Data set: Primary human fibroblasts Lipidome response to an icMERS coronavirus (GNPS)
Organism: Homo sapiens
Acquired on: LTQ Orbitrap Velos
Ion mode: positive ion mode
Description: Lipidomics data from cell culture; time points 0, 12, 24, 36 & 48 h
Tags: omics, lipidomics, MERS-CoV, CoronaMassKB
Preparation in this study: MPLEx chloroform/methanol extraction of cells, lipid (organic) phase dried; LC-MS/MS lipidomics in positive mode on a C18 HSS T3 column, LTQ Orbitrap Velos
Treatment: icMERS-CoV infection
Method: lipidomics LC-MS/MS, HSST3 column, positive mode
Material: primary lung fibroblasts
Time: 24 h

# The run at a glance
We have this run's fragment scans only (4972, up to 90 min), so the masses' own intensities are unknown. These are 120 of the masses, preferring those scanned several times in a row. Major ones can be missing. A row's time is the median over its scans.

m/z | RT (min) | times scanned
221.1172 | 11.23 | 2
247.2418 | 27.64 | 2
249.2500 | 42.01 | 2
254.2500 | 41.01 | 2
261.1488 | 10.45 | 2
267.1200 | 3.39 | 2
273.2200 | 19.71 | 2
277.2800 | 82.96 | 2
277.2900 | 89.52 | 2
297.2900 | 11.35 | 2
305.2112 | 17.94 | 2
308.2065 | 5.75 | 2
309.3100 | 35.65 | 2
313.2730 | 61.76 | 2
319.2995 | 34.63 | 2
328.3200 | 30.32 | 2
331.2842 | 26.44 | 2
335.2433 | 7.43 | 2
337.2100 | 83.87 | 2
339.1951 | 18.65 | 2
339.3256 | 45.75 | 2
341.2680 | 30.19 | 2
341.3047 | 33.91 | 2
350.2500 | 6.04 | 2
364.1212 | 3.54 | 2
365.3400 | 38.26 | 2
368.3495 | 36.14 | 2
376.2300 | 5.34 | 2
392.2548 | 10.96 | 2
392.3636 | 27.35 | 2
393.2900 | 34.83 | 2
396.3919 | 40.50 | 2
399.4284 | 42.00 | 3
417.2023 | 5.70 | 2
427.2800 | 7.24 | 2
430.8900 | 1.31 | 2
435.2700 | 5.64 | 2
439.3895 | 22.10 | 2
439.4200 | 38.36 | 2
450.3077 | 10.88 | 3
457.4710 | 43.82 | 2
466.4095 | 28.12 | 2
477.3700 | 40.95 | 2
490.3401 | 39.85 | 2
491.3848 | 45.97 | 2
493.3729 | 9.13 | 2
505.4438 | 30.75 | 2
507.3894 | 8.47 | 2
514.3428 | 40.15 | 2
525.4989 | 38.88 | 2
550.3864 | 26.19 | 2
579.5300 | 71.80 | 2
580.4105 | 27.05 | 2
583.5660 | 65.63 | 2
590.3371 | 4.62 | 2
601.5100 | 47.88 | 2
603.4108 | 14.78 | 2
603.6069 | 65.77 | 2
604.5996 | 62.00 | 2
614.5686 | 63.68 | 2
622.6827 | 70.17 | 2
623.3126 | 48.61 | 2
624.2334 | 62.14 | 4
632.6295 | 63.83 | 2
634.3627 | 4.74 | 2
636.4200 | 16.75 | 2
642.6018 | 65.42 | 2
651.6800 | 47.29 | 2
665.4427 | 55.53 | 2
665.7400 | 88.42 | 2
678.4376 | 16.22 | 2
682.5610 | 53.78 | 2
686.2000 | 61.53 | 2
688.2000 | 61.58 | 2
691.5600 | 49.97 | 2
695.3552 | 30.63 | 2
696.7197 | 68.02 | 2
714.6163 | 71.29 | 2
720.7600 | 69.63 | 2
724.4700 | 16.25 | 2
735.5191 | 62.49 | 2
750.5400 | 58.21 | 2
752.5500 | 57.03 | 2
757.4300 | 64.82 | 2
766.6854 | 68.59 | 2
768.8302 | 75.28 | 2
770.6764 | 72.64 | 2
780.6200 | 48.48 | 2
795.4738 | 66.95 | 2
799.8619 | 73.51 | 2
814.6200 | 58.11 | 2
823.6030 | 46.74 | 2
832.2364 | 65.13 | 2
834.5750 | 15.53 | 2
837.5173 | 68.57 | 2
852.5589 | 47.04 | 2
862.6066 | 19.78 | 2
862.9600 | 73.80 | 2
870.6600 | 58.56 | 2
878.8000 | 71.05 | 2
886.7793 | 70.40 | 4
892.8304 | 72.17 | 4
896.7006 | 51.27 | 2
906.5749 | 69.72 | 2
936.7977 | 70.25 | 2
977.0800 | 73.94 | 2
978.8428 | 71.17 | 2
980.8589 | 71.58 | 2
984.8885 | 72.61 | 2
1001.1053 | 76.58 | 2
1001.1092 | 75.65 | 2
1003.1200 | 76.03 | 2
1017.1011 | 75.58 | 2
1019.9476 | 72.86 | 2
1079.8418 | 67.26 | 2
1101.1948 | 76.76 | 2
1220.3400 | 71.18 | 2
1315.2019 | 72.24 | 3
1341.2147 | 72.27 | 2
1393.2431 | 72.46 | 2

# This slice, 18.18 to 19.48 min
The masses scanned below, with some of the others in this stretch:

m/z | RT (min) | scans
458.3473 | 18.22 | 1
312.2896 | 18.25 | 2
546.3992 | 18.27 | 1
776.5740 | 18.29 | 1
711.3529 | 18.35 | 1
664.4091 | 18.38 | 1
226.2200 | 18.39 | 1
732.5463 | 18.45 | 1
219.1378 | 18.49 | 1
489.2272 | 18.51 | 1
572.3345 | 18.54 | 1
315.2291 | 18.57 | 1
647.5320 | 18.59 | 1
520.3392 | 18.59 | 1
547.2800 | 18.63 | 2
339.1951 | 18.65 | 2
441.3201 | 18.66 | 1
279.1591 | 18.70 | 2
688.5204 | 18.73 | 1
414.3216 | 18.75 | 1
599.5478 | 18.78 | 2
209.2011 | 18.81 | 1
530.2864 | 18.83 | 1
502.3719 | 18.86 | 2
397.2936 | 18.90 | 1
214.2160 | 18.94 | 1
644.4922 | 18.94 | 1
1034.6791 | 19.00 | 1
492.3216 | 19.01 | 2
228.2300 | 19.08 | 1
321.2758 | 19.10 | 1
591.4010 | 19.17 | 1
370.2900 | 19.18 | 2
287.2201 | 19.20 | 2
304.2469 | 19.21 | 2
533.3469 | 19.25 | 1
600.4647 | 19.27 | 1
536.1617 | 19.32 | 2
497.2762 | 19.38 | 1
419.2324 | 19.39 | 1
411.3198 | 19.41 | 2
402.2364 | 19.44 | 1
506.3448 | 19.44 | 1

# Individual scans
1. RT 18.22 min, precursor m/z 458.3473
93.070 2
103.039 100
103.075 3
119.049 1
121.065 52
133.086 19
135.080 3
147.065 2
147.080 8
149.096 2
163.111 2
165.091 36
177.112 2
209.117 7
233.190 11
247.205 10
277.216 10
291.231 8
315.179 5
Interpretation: [M+NH4]+ of C25H44O6; a weak lead is CCCCCCC(C)(C)c1ccc(OCCOCCOCCOCCOCCO)cc1 or something close to it. Class: Benzene and substituted derivatives.
Peak assignments: 315.179 C16H27O6+; 247.205 C17H27O+; 233.190 C16H25O+; 209.117 C12H17O3+; 165.091 C10H13O2+; 147.080 C10H11O+; 121.065 C8H9O+; 103.039 C4H7O3+
Possible structures for C25H44O6 [M+NH4]+ (probability): CCCCCCC(C)(C)c1ccc(OCCOCCOCCOCCOCCO)cc1 (0.22); CCCCCCCCCc1ccc(OCCOCCOCCOCCOCCO)cc1 (0.16); not listed (0.62)

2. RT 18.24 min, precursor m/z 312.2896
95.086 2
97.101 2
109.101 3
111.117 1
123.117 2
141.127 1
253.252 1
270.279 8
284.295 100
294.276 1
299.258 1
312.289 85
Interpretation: C19H38NO2+; most likely C19H37NO2 as [M+H]+. No structure assigned.
Peak assignments: 312.289 C19H38NO2+ (precursor); 284.295 C18H38NO+ (loss of CO); 270.279 C17H36NO+ (loss of C2H2O)
Possible structures for C19H37NO2 [M+H]+ (probability): N-formyloctadecanamide, CCCCCCCCCCCCCCCCCC(=O)NC=O (0.12); not listed (0.88)

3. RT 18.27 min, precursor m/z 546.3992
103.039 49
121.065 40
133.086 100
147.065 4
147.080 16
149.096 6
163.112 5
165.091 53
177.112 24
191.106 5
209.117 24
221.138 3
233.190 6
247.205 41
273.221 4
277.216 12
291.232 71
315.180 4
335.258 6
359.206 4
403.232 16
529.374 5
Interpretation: [M+NH4]+ of C29H52O8; a weak lead is CCCCCCCCCc1ccc(OCCOCCOCCOCCOCCOCCOCCO)cc1 or something close to it.
Peak assignments: 529.374 C29H53O8+ (loss of NH3); 403.232 C20H35O8+; 315.180 C16H27O6+; 291.232 C19H31O2+; 277.216 C18H29O2+; 273.221 C19H29O+; 247.205 C17H27O+; 233.190 C16H25O+; 209.117 C12H17O3+; 191.106 C12H15O2+; 165.091 C10H13O2+; 163.112 C11H15O+; 149.096 C10H13O+; 147.080 C10H11O+; 121.065 C8H9O+; 103.039 C4H7O3+
Possible structures for C29H52O8 [M+NH4]+ (probability): CCCCCCCCCc1ccc(OCCOCCOCCOCCOCCOCCOCCO)cc1 (0.11); CCCCCCC(C)(C)c1ccc(OCCOCCOCCOCCOCCOCCOCCO)cc1 (0.11); not listed (0.78)

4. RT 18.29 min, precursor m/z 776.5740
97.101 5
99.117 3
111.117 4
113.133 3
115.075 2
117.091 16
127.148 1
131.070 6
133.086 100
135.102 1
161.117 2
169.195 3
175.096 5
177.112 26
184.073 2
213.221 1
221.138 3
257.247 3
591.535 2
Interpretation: [M+NH4]+ of C38H78O14; a weak lead is CCCCCCCCCCCCOCCOCCOCCOCCOCCOCCOCCOCCOCCOCCOCCOCCOCCO or something close to it. Class: Organooxygen compounds.
Peak assignments: 177.112 C8H17O4+; 175.096 C8H15O4+; 133.086 C6H13O3+; 131.070 C6H11O3+; 117.091 C6H13O2+; 97.101 C7H13+
Possible structures for C38H78O14 [M+NH4]+ (probability): CCCCCCCCCCCCOCCOCCOCCOCCOCCOCCOCCOCCOCCOCCOCCOCCOCCO (0.34); not listed (0.66)

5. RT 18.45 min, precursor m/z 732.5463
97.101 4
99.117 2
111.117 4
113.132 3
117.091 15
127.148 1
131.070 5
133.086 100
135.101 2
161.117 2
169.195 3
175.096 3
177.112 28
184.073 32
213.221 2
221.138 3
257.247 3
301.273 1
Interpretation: Tentative formulas, best first: C40H79NO8P+, score 0.09.

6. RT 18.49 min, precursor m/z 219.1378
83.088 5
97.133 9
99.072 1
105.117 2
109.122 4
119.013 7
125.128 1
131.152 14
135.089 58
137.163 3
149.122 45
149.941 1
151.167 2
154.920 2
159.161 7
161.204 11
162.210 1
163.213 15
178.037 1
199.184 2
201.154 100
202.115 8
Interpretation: Best ion formula, uncertain: C14H19O2+. A better scan would help confirm this. Some main peaks are unassigned, so the spectrum may be mixed.

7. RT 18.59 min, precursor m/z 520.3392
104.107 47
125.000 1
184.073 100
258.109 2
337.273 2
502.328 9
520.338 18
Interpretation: LPC 18:2, C26H50NO7P, [M+H]+; lysophosphatidylcholine by its class-specific fragments.
Peak assignments: 520.338 C26H51NO7P+ (precursor); 502.328 C26H49NO6P+ (loss of H2O); 184.073 C5H15NO4P+; 104.107 C5H14NO+

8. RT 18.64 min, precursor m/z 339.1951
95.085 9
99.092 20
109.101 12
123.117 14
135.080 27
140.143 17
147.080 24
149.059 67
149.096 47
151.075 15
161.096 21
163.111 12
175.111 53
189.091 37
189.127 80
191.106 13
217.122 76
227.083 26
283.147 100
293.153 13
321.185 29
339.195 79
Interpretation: The ion is C22H27O3+.
Peak assignments: 339.195 C22H27O3+ (precursor); 321.185 C22H25O2+ (loss of H2O); 293.153 C20H21O2+ (loss of C2H6O); 217.122 C14H17O2+; 191.106 C12H15O2+; 189.127 C13H17O+; 189.091 C12H13O2+; 175.111 C12H15O+; 163.111 C11H15O+; 161.096 C11H13O+; 151.075 C9H11O2+; 149.096 C10H13O+; 149.059 C9H9O2+; 147.080 C10H11O+; 135.080 C9H11O+; 123.117 C9H15+; 109.101 C8H13+; 95.085 C7H11+

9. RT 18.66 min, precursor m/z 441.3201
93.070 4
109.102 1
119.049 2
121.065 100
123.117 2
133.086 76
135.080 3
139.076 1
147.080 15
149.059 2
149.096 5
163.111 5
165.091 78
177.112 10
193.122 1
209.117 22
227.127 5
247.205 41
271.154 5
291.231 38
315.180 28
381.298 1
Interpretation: [M+H]+ of C25H44O6; a weak lead is CCCCCCCCCc1ccc(OCCOCCOCCOCCOCCO)cc1 or something close to it. A better scan would help confirm this.
Peak assignments: 315.180 C16H27O6+; 291.231 C19H31O2+; 271.154 C14H23O5+; 247.205 C17H27O+; 227.127 C12H19O4+; 209.117 C12H17O3+; 165.091 C10H13O2+; 163.111 C11H15O+; 149.096 C10H13O+; 147.080 C10H11O+; 121.065 C8H9O+
Possible structures for C25H44O6 [M+H]+ (probability): CCCCCCCCCc1ccc(OCCOCCOCCOCCOCCO)cc1 (0.19); CCCCCCC(C)(C)c1ccc(OCCOCCOCCOCCOCCO)cc1 (0.08); CCC(C)CCC(CC)c1ccc(OCCOCCOCCOCCOCCO)cc1 (0.03); not listed (0.70)

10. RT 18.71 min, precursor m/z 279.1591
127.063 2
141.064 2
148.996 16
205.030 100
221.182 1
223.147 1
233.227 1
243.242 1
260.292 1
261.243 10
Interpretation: The ion is C16H23O4+. A better scan would help confirm this. Some main peaks are unassigned, so the spectrum may be mixed.

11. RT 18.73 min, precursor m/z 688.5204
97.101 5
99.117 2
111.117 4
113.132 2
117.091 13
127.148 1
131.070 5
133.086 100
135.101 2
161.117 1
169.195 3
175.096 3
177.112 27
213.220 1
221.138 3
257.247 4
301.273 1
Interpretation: [M+NH4]+ of C34H70O12; a weak lead is CCCCCCCCCCCCOCCOCCOCCOCCOCCOCCOCCOCCOCCOCCOCCO or something close to it. Class: Organooxygen compounds.
Peak assignments: 177.112 C8H17O4+; 133.086 C6H13O3+; 131.070 C6H11O3+; 117.091 C6H13O2+; 111.117 C8H15+; 97.101 C7H13+
Possible structures for C34H70O12 [M+NH4]+ (probability): CCCCCCCCCCCCOCCOCCOCCOCCOCCOCCOCCOCCOCCOCCOCCO (0.40); not listed (0.60)

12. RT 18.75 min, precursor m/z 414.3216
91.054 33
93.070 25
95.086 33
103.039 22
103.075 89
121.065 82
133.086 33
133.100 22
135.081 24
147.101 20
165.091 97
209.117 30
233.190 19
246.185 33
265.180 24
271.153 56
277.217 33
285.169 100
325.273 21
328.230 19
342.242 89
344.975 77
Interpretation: The ion is C23H44NO5+.
Peak assignments: 325.273 C20H37O3+ (loss of C3H7NO2); 285.169 C15H25O5+; 271.153 C14H23O5+; 209.117 C12H17O3+; 165.091 C10H13O2+; 147.101 C7H15O3+; 135.081 C9H11O+; 133.100 C10H13+; 121.065 C8H9O+; 103.075 C5H11O2+; 103.039 C4H7O3+; 95.086 C7H11+; 93.070 C7H9+; 91.054 C7H7+

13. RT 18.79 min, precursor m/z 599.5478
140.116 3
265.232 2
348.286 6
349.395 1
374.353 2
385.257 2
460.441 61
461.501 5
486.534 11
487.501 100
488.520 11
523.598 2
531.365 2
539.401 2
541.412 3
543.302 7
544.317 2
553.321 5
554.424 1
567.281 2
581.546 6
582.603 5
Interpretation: C35H67N8+; most likely C35H66N8 as [M+H]+. No structure assigned. A better scan would help confirm this.
Peak assignments: 460.441 C28H54N5+; 348.286 C18H34N7+
Possible structures for C35H66N8 [M+H]+ (probability): CC(C)(C)CC(C)(C)Nc1nc2nc(n1)N(C1CC(C)(C)NC(C)(C)C1)CCCCCCN2C1CC(C)(C)NC(C)(C)C1 (0.20); Cc1nc(NC2CCCCC2)nc(N(CCCCCCN(C)C2CC(C)(C)NC(C)(C)C2)C2CC(C)(C)NC(C)(C)C2)n1 (0.05); not listed (0.75)

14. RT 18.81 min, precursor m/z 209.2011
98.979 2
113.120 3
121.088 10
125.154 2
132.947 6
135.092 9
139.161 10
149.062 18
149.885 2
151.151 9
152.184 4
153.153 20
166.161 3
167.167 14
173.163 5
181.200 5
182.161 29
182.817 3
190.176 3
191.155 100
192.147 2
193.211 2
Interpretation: The ion is C13H25N2+. A better scan would help confirm this. Some main peaks are unassigned, so the spectrum may be mixed.

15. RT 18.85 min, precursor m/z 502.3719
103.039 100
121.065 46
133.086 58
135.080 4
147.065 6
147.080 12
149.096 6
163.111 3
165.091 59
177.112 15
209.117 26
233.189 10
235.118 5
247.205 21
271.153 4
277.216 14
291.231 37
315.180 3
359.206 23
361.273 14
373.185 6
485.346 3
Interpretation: [M+NH4]+ of C27H48O7; a weak lead is CCCCCCCCCc1ccc(OCCOCCOCCOCCOCCOCCO)cc1 or something close to it.
Peak assignments: 359.206 C18H31O7+; 247.205 C17H27O+; 235.118 C10H19O6+; 233.189 C16H25O+; 209.117 C12H17O3+; 165.091 C10H13O2+; 149.096 C10H13O+; 147.080 C10H11O+; 147.065 C6H11O4+; 121.065 C8H9O+; 103.039 C4H7O3+
Possible structures for C27H48O7 [M+NH4]+ (probability): CCCCCCCCCc1ccc(OCCOCCOCCOCCOCCOCCO)cc1 (0.11); CCCCCCC(C)(C)c1ccc(OCCOCCOCCOCCOCCOCCO)cc1 (0.09); not listed (0.80)

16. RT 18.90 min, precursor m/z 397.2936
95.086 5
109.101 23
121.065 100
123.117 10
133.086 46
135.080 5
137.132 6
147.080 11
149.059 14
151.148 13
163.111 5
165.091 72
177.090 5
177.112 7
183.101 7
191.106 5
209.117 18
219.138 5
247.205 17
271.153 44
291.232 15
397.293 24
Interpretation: [M+H]+ of C23H40O5; a weak lead is nonoxynol 4, CCCCCCCCCc1ccc(OCCOCCOCCOCCO)cc1 or something close to it.
Peak assignments: 397.293 C23H41O5+ (precursor); 291.232 C19H31O2+; 271.153 C14H23O5+; 247.205 C17H27O+; 209.117 C12H17O3+; 191.106 C12H15O2+; 183.101 C10H15O3+; 177.090 C11H13O2+; 165.091 C10H13O2+; 163.111 C11H15O+; 151.148 C11H19+; 149.059 C9H9O2+; 147.080 C10H11O+; 137.132 C10H17+; 135.080 C9H11O+; 123.117 C9H15+; 121.065 C8H9O+; 109.101 C8H13+; 95.086 C7H11+

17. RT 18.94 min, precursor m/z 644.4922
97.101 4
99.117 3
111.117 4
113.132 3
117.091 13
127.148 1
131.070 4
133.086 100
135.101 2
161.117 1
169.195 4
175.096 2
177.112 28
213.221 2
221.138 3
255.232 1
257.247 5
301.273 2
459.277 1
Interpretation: [M+NH4]+ of C32H66O11; a weak lead is CCCCCCCCCCCCOCCOCCOCCOCCOCCOCCOCCOCCOCCOCCO or something close to it.
Peak assignments: 257.247 C16H33O2+; 177.112 C8H17O4+; 133.086 C6H13O3+; 117.091 C6H13O2+; 111.117 C8H15+; 97.101 C7H13+
Possible structures for C32H66O11 [M+NH4]+ (probability): CCCCCCCCCCCCOCCOCCOCCOCCOCCOCCOCCOCCOCCOCCO (0.40); not listed (0.60)

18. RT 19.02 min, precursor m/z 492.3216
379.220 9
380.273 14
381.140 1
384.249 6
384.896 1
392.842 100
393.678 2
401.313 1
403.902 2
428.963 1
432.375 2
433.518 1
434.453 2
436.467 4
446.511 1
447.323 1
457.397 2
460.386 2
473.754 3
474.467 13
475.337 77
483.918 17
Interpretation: Best ion formula, uncertain: C28H47NO4P+. This ion alone may not settle the call. Some main peaks are unassigned, so the spectrum may be mixed.

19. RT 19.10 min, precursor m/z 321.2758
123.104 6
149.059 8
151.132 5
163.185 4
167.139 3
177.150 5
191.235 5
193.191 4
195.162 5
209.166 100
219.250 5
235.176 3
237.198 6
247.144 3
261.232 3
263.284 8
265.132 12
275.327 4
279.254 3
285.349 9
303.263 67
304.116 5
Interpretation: Tentative formulas, best first: C16H37N2O4+, score 0.09.

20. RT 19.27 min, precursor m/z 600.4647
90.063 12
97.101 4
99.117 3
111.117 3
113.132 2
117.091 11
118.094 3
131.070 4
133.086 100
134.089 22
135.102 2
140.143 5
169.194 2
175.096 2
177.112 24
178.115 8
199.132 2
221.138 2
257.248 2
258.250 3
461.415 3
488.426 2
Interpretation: Likely Polidocanol, CCCCCCCCCCCCOCCOCCOCCOCCOCCOCCOCCOCCOCCO or a close isomer (C30H62O10, [M+NH4]+). A better scan would help confirm this.
Peak assignments: 177.112 C8H17O4+; 133.086 C6H13O3+; 117.091 C6H13O2+

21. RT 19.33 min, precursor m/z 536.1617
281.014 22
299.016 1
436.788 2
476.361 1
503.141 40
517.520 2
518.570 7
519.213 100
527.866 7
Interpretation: Likely siloxane background ion. A better scan would help confirm this.

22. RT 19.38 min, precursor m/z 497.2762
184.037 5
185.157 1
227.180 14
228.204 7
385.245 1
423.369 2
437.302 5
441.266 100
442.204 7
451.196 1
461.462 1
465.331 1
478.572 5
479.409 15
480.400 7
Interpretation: The ion is C28H43NaO4P+. This ion alone may not settle the call.

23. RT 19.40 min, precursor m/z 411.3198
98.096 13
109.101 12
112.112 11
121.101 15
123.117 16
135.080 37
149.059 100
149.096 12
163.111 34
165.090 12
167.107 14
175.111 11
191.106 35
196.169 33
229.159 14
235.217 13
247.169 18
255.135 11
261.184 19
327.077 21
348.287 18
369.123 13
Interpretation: By mass alone: 112.112 C7H14N+, 98.096 C6H12N+.

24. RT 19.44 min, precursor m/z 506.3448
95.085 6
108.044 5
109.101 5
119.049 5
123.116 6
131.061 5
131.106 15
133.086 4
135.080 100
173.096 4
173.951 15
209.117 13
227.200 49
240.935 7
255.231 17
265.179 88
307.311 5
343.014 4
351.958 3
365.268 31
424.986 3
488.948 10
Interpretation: [M+NH4]+ of C29H44O6; a weak lead is CCCCOCC(O)COc1ccc(C(C)(C)c2ccc(OCC(O)COCCCC)cc2)cc1 or something close to it.
Peak assignments: 365.268 C22H37O4+; 265.179 C16H25O3+; 255.231 C16H31O2+; 227.200 C14H27O2+; 209.117 C12H17O3+; 135.080 C9H11O+; 131.106 C7H15O2+; 123.116 C9H15+; 119.049 C8H7O+; 109.101 C8H13+; 95.085 C7H11+
Possible structures for C29H44O6 [M+NH4]+ (probability): CCCCOCC(O)COc1ccc(C(C)(C)c2ccc(OCC(O)COCCCC)cc2)cc1 (0.23); CC(C)COCC(O)COc1ccc(C(C)(C)c2ccc(OCC(O)COCC(C)C)cc2)cc1 (in silico) (0.04); not listed (0.73)

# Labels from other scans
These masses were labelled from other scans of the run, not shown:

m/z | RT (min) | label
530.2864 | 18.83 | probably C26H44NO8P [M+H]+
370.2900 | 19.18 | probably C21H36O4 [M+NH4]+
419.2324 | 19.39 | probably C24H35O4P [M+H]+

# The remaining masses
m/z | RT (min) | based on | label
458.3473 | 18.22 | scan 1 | tentatively CCCCCCC(C)(C)c1ccc(OCCOCCOCCOCCOCCO)cc1 or an isomer, C25H44O6 [M+NH4]+, usually a lab contaminant
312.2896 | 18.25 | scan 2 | probably C19H37NO2 [M+H]+
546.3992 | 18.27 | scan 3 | tentatively CCCCCCCCCc1ccc(OCCOCCOCCOCCOCCOCCOCCO)cc1 or an isomer, C29H52O8 [M+NH4]+, usually a lab contaminant
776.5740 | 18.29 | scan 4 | tentatively CCCCCCCCCCCCOCCOCCOCCOCCOCCOCCOCCOCCOCCOCCOCCOCCOCCO or an isomer, C38H78O14 [M+NH4]+, usually a lab contaminant
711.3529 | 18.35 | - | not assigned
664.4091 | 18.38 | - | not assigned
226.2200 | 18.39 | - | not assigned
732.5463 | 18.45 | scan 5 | not assigned
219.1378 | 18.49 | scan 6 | tentatively C14H19O2+ (the spectrum may be mixed)
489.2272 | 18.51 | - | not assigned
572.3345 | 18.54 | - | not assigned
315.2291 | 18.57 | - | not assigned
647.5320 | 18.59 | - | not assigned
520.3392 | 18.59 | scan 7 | LPC 18:2, C26H50NO7P [M+H]+
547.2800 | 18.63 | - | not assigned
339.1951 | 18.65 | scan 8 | C22H27O3+
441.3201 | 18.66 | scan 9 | tentatively CCCCCCCCCc1ccc(OCCOCCOCCOCCOCCO)cc1 or an isomer, C25H44O6 [M+H]+, usually a lab contaminant
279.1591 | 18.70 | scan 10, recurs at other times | probably C16H23O4+ (the spectrum may be mixed) (perhaps background, or a peak's tail)
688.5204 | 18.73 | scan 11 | tentatively CCCCCCCCCCCCOCCOCCOCCOCCOCCOCCOCCOCCOCCOCCOCCO or an isomer, C34H70O12 [M+NH4]+, usually a lab contaminant
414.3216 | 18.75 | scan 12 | C23H44NO5+
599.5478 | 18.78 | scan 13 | probably C35H66N8 [M+H]+
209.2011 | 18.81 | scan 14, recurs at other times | probably C13H25N2+ (the spectrum may be mixed) (perhaps background, or a peak's tail)
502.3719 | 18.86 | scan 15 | tentatively CCCCCCCCCc1ccc(OCCOCCOCCOCCOCCOCCO)cc1 or an isomer, C27H48O7 [M+NH4]+, usually a lab contaminant
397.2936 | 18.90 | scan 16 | tentatively nonoxynol 4 or an isomer, C23H40O5 [M+H]+, usually a lab contaminant
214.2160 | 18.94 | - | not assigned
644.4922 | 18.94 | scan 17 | tentatively CCCCCCCCCCCCOCCOCCOCCOCCOCCOCCOCCOCCOCCOCCO or an isomer, C32H66O11 [M+NH4]+, usually a lab contaminant
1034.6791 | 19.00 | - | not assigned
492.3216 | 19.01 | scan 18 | tentatively C28H47NO4P+ (the spectrum may be mixed)
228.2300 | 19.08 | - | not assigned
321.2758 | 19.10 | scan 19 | not assigned
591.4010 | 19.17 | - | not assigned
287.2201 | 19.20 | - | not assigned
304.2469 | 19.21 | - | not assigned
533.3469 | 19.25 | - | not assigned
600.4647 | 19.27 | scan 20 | likely Polidocanol or an isomer, C30H62O10 [M+NH4]+, usually a lab contaminant
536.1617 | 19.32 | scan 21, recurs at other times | probably a siloxane background ion (perhaps background, or a peak's tail)
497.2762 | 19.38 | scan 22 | probably C28H43NaO4P+
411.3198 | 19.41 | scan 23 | not assigned
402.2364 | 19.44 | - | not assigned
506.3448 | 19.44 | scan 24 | tentatively CCCCOCC(O)COc1ccc(C(C)(C)c2ccc(OCC(O)COCCCC)cc2)cc1 or an isomer, C29H44O6 [M+NH4]+